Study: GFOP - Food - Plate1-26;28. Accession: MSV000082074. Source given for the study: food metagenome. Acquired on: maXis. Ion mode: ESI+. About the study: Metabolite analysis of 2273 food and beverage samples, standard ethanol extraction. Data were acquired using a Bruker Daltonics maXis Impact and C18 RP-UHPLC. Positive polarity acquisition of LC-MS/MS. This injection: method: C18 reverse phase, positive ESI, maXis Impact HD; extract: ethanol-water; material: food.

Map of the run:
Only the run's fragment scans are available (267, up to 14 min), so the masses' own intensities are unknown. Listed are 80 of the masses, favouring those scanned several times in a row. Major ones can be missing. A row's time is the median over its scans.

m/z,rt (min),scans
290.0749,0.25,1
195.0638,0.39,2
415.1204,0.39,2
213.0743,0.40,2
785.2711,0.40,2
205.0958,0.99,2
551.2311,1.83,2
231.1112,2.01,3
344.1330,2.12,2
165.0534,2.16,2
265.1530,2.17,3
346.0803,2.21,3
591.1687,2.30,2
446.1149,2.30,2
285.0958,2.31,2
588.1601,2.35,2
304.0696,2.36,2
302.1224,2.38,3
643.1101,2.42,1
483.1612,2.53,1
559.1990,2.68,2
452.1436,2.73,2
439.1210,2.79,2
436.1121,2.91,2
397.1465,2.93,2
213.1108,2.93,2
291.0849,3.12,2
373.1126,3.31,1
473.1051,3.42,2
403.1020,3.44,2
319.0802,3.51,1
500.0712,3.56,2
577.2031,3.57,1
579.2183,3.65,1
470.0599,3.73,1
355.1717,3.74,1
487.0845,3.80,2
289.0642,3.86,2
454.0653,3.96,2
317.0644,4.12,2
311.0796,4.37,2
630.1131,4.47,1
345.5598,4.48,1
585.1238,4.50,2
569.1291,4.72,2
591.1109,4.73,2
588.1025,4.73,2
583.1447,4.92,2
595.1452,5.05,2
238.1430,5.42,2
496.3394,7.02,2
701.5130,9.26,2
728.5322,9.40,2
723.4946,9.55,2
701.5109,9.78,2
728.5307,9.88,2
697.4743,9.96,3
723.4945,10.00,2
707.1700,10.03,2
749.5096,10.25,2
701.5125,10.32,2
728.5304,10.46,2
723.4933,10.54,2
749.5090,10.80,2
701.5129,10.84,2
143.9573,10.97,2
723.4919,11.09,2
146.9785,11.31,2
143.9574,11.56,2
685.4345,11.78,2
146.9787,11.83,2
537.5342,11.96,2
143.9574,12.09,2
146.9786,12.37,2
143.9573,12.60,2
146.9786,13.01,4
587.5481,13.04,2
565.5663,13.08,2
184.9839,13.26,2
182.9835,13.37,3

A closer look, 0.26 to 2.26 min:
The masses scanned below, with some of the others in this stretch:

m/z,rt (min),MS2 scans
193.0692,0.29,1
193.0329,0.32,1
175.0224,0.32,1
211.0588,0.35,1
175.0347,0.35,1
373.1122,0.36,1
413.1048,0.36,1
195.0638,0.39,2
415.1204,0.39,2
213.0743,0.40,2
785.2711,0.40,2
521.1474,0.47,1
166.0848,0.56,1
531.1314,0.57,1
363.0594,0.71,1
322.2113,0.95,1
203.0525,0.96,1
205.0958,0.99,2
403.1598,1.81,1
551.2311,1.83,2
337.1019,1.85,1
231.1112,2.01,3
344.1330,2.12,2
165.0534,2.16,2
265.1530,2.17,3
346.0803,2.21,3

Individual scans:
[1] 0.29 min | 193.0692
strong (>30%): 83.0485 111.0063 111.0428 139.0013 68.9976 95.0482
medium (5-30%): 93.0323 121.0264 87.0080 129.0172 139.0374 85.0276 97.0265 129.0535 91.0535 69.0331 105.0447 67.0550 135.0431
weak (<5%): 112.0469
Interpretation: Ion C7H13O6+, likely [M+H]+ of C7H12O6; structure open. Estimated probability 0.89.
Peak assignments: m/z 139.0374 C7H7O3+ (loss of 3 H2O) | m/z 129.0535 C6H9O3+ (loss of CH2O2 + H2O) | m/z 129.0172 C5H5O4+ | m/z 121.0264 C7H5O2+ | m/z 111.0428 C6H7O2+ | m/z 111.0063 C5H3O3+ | m/z 97.0265 C5H5O2+ | m/z 95.0482 C6H7O+ | m/z 93.0323 C6H5O+ | m/z 87.0080 C3H3O3+ | m/z 85.0276 C4H5O2+ | m/z 83.0485 C5H7O+ | m/z 69.0331 C4H5O+ | m/z 68.9976 C3HO2+ | m/z 67.0550 C5H7+
Ranked candidates for C7H12O6 [M+H]+: Quinic acid, O=C(O)C1(O)CC(O)C(O)C(O)C1 (0.16) | 3-hydroxy-3-(2-hydroxyethyl)pentanedioic acid, O=C(O)CC(O)(CCO)CC(=O)O (0.03) | none of these (0.81)

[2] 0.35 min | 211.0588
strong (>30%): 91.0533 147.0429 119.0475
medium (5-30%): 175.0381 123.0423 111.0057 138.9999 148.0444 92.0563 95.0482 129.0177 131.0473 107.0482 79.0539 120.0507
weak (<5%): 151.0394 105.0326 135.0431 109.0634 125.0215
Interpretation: The ion is C10H11O5+. Estimated probability 1.00.
Peak assignments: m/z 175.0381 C10H7O3+ (loss of 2 H2O) | m/z 151.0394 C8H7O3+ (loss of C2H4O2) | m/z 147.0429 C9H7O2+ (loss of CH2O2 + H2O) | m/z 135.0431 C8H7O2+ (loss of C2H4O3) | m/z 131.0473 C9H7O+ (loss of CH4O4) | m/z 129.0177 C5H5O4+ (loss of C5H6O) | m/z 125.0215 C6H5O3+ (loss of C4H6O2) | m/z 123.0423 C7H7O2+ (loss of C3H4O3) | m/z 119.0475 C8H7O+ (loss of C2H4O4) | m/z 111.0057 C5H3O3+ | m/z 109.0634 C7H9O+ | m/z 107.0482 C7H7O+ | m/z 105.0326 C7H5O+ | m/z 95.0482 C6H7O+ | m/z 91.0533 C7H7+ | m/z 79.0539 C6H7+

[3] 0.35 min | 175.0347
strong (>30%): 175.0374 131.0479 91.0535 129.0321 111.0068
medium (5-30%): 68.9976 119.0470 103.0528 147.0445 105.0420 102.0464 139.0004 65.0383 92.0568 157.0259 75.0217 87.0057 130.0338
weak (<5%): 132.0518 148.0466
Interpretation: Small ions: 87.0057 C3H3O3+, 65.0383 C5H5+.

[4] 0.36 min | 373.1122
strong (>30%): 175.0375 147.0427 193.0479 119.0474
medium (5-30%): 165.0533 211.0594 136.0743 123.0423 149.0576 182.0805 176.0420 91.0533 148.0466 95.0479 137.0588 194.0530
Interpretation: Ion C16H21O10+, likely [M+H]+ of C16H20O10; structure open. Estimated probability 0.94.
Peak assignments: m/z 211.0594 C10H11O5+ | m/z 193.0479 C10H9O4+ | m/z 175.0375 C10H7O3+ | m/z 165.0533 C9H9O3+ | m/z 149.0576 C9H9O2+ | m/z 147.0427 C9H7O2+ | m/z 137.0588 C8H9O2+ | m/z 123.0423 C7H7O2+ | m/z 119.0474 C8H7O+ | m/z 95.0479 C6H7O+ | m/z 91.0533 C7H7+

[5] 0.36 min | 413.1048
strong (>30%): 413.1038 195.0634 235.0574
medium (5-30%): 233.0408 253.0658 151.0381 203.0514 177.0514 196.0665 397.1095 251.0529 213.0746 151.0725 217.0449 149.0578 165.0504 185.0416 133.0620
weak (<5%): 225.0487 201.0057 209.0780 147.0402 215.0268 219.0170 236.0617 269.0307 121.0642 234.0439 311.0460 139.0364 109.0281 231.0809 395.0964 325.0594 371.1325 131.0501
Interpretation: Losses from the precursor: C6H10O5 to 251.0529, C6H12O6 to 233.0408. Candidate ion formulas, none certain: C17H18N4NaO7+, score 0.09.

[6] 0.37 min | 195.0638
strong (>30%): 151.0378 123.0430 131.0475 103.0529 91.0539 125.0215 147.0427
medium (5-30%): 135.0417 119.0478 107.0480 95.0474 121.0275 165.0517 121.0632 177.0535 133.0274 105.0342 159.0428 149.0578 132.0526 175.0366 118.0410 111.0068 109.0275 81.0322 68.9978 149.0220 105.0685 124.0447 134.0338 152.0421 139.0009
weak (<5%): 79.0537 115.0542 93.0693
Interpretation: The ion is C10H11O4+. Estimated probability 0.99.
Peak assignments: m/z 177.0535 C10H9O3+ (loss of H2O) | m/z 165.0517 C9H9O3+ (loss of CH2O) | m/z 159.0428 C10H7O2+ (loss of 2 H2O) | m/z 151.0378 C8H7O3+ (loss of C2H4O) | m/z 149.0578 C9H9O2+ (loss of CH2O2) | m/z 149.0220 C8H5O3+ (loss of C2H6O) | m/z 147.0427 C9H7O2+ (loss of CH4O2) | m/z 135.0417 C8H7O2+ (loss of C2H4O2) | m/z 133.0274 C8H5O2+ (loss of C2H6O2) | m/z 131.0475 C9H7O+ (loss of CH2O2 + H2O) | m/z 125.0215 C6H5O3+ (loss of C4H6O) | m/z 123.0430 C7H7O2+ (loss of C3H4O2) | m/z 121.0632 C8H9O+ (loss of C2H2O3) | m/z 121.0275 C7H5O2+ (loss of C3H6O2) | m/z 119.0478 C8H7O+ (loss of C2H4O3) | m/z 115.0542 C9H7+ (loss of CH4O4) | m/z 111.0068 C5H3O3+ (loss of C5H8O) | m/z 109.0275 C6H5O2+ (loss of C4H6O2) | m/z 107.0480 C7H7O+ (loss of C3H4O3) | m/z 105.0685 C8H9+ (loss of C2H2O4) | m/z 105.0342 C7H5O+ (loss of C3H6O3) | m/z 103.0529 C8H7+ (loss of C2H4O4) | m/z 95.0474 C6H7O+ | m/z 93.0693 C7H9+ | m/z 91.0539 C7H7+ | m/z 81.0322 C5H5O+ | m/z 79.0537 C6H7+ | m/z 68.9978 C3HO2+

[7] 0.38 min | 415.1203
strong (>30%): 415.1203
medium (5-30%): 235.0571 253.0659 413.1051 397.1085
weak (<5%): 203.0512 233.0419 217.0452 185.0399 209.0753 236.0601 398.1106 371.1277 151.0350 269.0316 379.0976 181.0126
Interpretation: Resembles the [M+Na]+ spectrum of Geniposidic acid (O=C(O)C1=COC(OC2OC(CO)C(O)C(O)C2O)C2C(CO)=CCC12, m/z 397.1105); the precursor differs by +H2O. 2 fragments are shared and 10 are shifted. That gives C16H24NaO11+. Treat the relationship as a lead only.
Peak assignments: m/z 415.1203 C16H24NaO11+ (precursor) | m/z 397.1085 C16H22NaO10+ (loss of H2O) | m/z 371.1277 C15H24NaO9+ (loss of CO2) | m/z 253.0659 C10H14NaO6+ | m/z 235.0571 C10H12NaO5+ | m/z 217.0452 C10H10NaO4+ | m/z 209.0753 C9H14NaO4+ | m/z 185.0399 C6H10NaO5+

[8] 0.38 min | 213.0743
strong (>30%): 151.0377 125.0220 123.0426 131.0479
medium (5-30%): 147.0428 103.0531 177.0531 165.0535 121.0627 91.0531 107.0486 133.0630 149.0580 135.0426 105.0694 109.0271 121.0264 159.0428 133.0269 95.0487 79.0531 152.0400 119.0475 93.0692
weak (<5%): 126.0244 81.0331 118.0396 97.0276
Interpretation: The ion is C10H13O5+. Estimated probability 0.99.
Peak assignments: m/z 177.0531 C10H9O3+ (loss of 2 H2O) | m/z 165.0535 C9H9O3+ (loss of CH4O2) | m/z 159.0428 C10H7O2+ (loss of 3 H2O) | m/z 151.0377 C8H7O3+ (loss of C2H6O2) | m/z 149.0580 C9H9O2+ (loss of CH2O2 + H2O) | m/z 147.0428 C9H7O2+ | m/z 135.0426 C8H7O2+ (loss of C2H6O3) | m/z 133.0630 C9H9O+ (loss of CH4O4) | m/z 133.0269 C8H5O2+ | m/z 131.0479 C9H7O+ | m/z 125.0220 C6H5O3+ (loss of C4H8O2) | m/z 123.0426 C7H7O2+ (loss of C3H6O3) | m/z 121.0627 C8H9O+ (loss of C2H4O4) | m/z 121.0264 C7H5O2+ (loss of C3H8O3) | m/z 119.0475 C8H7O+ (loss of C2H6O4) | m/z 109.0271 C6H5O2+ | m/z 107.0486 C7H7O+ | m/z 105.0694 C8H9+ | m/z 103.0531 C8H7+ | m/z 97.0276 C5H5O2+ | m/z 95.0487 C6H7O+ | m/z 93.0692 C7H9+ | m/z 91.0531 C7H7+ | m/z 81.0331 C5H5O+ | m/z 79.0531 C6H7+

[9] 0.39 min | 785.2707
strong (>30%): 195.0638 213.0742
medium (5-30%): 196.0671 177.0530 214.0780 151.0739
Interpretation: Ion C32H49O22+, likely [2M+H]+ of C16H24O11; structure open. This ion alone may not settle the call. Estimated probability 0.72.
Peak assignments: m/z 213.0742 C10H13O5+ | m/z 195.0638 C10H11O4+ | m/z 177.0530 C10H9O3+ | m/z 151.0739 C9H11O2+

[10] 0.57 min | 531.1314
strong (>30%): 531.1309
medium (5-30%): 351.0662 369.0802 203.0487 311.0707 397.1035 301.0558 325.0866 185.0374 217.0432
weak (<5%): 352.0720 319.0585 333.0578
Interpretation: Losses from the precursor: C6H10O5 to 369.0802, C6H12O6 to 351.0662. Candidate ion formulas, none certain: C20H28NaO15+, score 0.11.

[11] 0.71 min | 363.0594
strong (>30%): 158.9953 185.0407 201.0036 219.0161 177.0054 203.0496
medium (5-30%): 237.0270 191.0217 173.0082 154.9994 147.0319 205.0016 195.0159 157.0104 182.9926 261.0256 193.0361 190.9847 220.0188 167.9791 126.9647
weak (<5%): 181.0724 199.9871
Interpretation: Candidate ion formulas, none certain: C11H15N4O8S+, score 0.10.

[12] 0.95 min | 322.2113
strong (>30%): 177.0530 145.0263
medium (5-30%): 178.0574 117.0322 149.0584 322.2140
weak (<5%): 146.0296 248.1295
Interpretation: Ion C17H28N3O3+, likely [M+H]+ of C17H27N3O3; structure open. Estimated probability 1.00. Class: Phenols.
Peak assignments: m/z 177.0530 C10H9O3+ | m/z 149.0584 C9H9O2+ | m/z 145.0263 C9H5O2+ | m/z 117.0322 C8H5O+

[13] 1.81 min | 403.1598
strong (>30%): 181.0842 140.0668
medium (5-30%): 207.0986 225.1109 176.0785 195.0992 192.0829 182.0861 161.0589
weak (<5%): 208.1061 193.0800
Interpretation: Ion formula probably C18H27O10+. Estimated probability 0.62.
Peak assignments: m/z 225.1109 C12H17O4+ | m/z 207.0986 C12H15O3+ | m/z 195.0992 C11H15O3+ | m/z 181.0842 C10H13O3+ | m/z 161.0589 C10H9O2+

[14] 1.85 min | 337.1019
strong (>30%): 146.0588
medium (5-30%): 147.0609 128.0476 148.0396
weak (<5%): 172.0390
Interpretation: The ion is C18H18NaO5+. This ion alone may not settle the call.

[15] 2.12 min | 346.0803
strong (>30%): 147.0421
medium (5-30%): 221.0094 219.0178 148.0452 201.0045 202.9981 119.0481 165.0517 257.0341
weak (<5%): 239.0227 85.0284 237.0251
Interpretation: No confident match or formula.

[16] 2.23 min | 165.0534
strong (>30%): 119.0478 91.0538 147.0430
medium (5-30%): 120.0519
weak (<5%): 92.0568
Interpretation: The ion is C9H9O3+. Estimated probability 1.00.
Peak assignments: m/z 147.0430 C9H7O2+ (loss of H2O) | m/z 119.0478 C8H7O+ (loss of CH2O2) | m/z 91.0538 C7H7+ (loss of C2H2O3)

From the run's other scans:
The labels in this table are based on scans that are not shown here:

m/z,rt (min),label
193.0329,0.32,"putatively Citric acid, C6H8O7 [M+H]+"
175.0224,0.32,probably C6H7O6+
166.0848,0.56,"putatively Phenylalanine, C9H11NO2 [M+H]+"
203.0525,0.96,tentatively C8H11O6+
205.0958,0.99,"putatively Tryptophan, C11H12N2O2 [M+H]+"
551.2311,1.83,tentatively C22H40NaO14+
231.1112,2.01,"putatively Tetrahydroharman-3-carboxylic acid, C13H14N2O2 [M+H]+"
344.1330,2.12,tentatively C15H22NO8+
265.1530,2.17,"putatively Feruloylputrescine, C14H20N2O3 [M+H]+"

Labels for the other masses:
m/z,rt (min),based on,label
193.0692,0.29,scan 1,probably C7H12O6 [M+H]+
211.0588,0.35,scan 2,C10H11O5+
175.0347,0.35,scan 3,unknown
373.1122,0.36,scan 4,probably C16H20O10 [M+H]+
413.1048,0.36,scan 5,unknown
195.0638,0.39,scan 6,C10H11O4+
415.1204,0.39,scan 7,C16H24NaO11+
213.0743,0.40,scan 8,C10H13O5+
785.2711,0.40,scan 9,probably C16H24O11 [2M+H]+
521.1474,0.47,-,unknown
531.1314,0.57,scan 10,unknown
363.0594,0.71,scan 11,unknown
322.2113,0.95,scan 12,probably C17H27N3O3 [M+H]+
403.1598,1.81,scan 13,tentatively C18H27O10+
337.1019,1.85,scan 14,probably C18H18NaO5+
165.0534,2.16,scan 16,C9H9O3+
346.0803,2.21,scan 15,unknown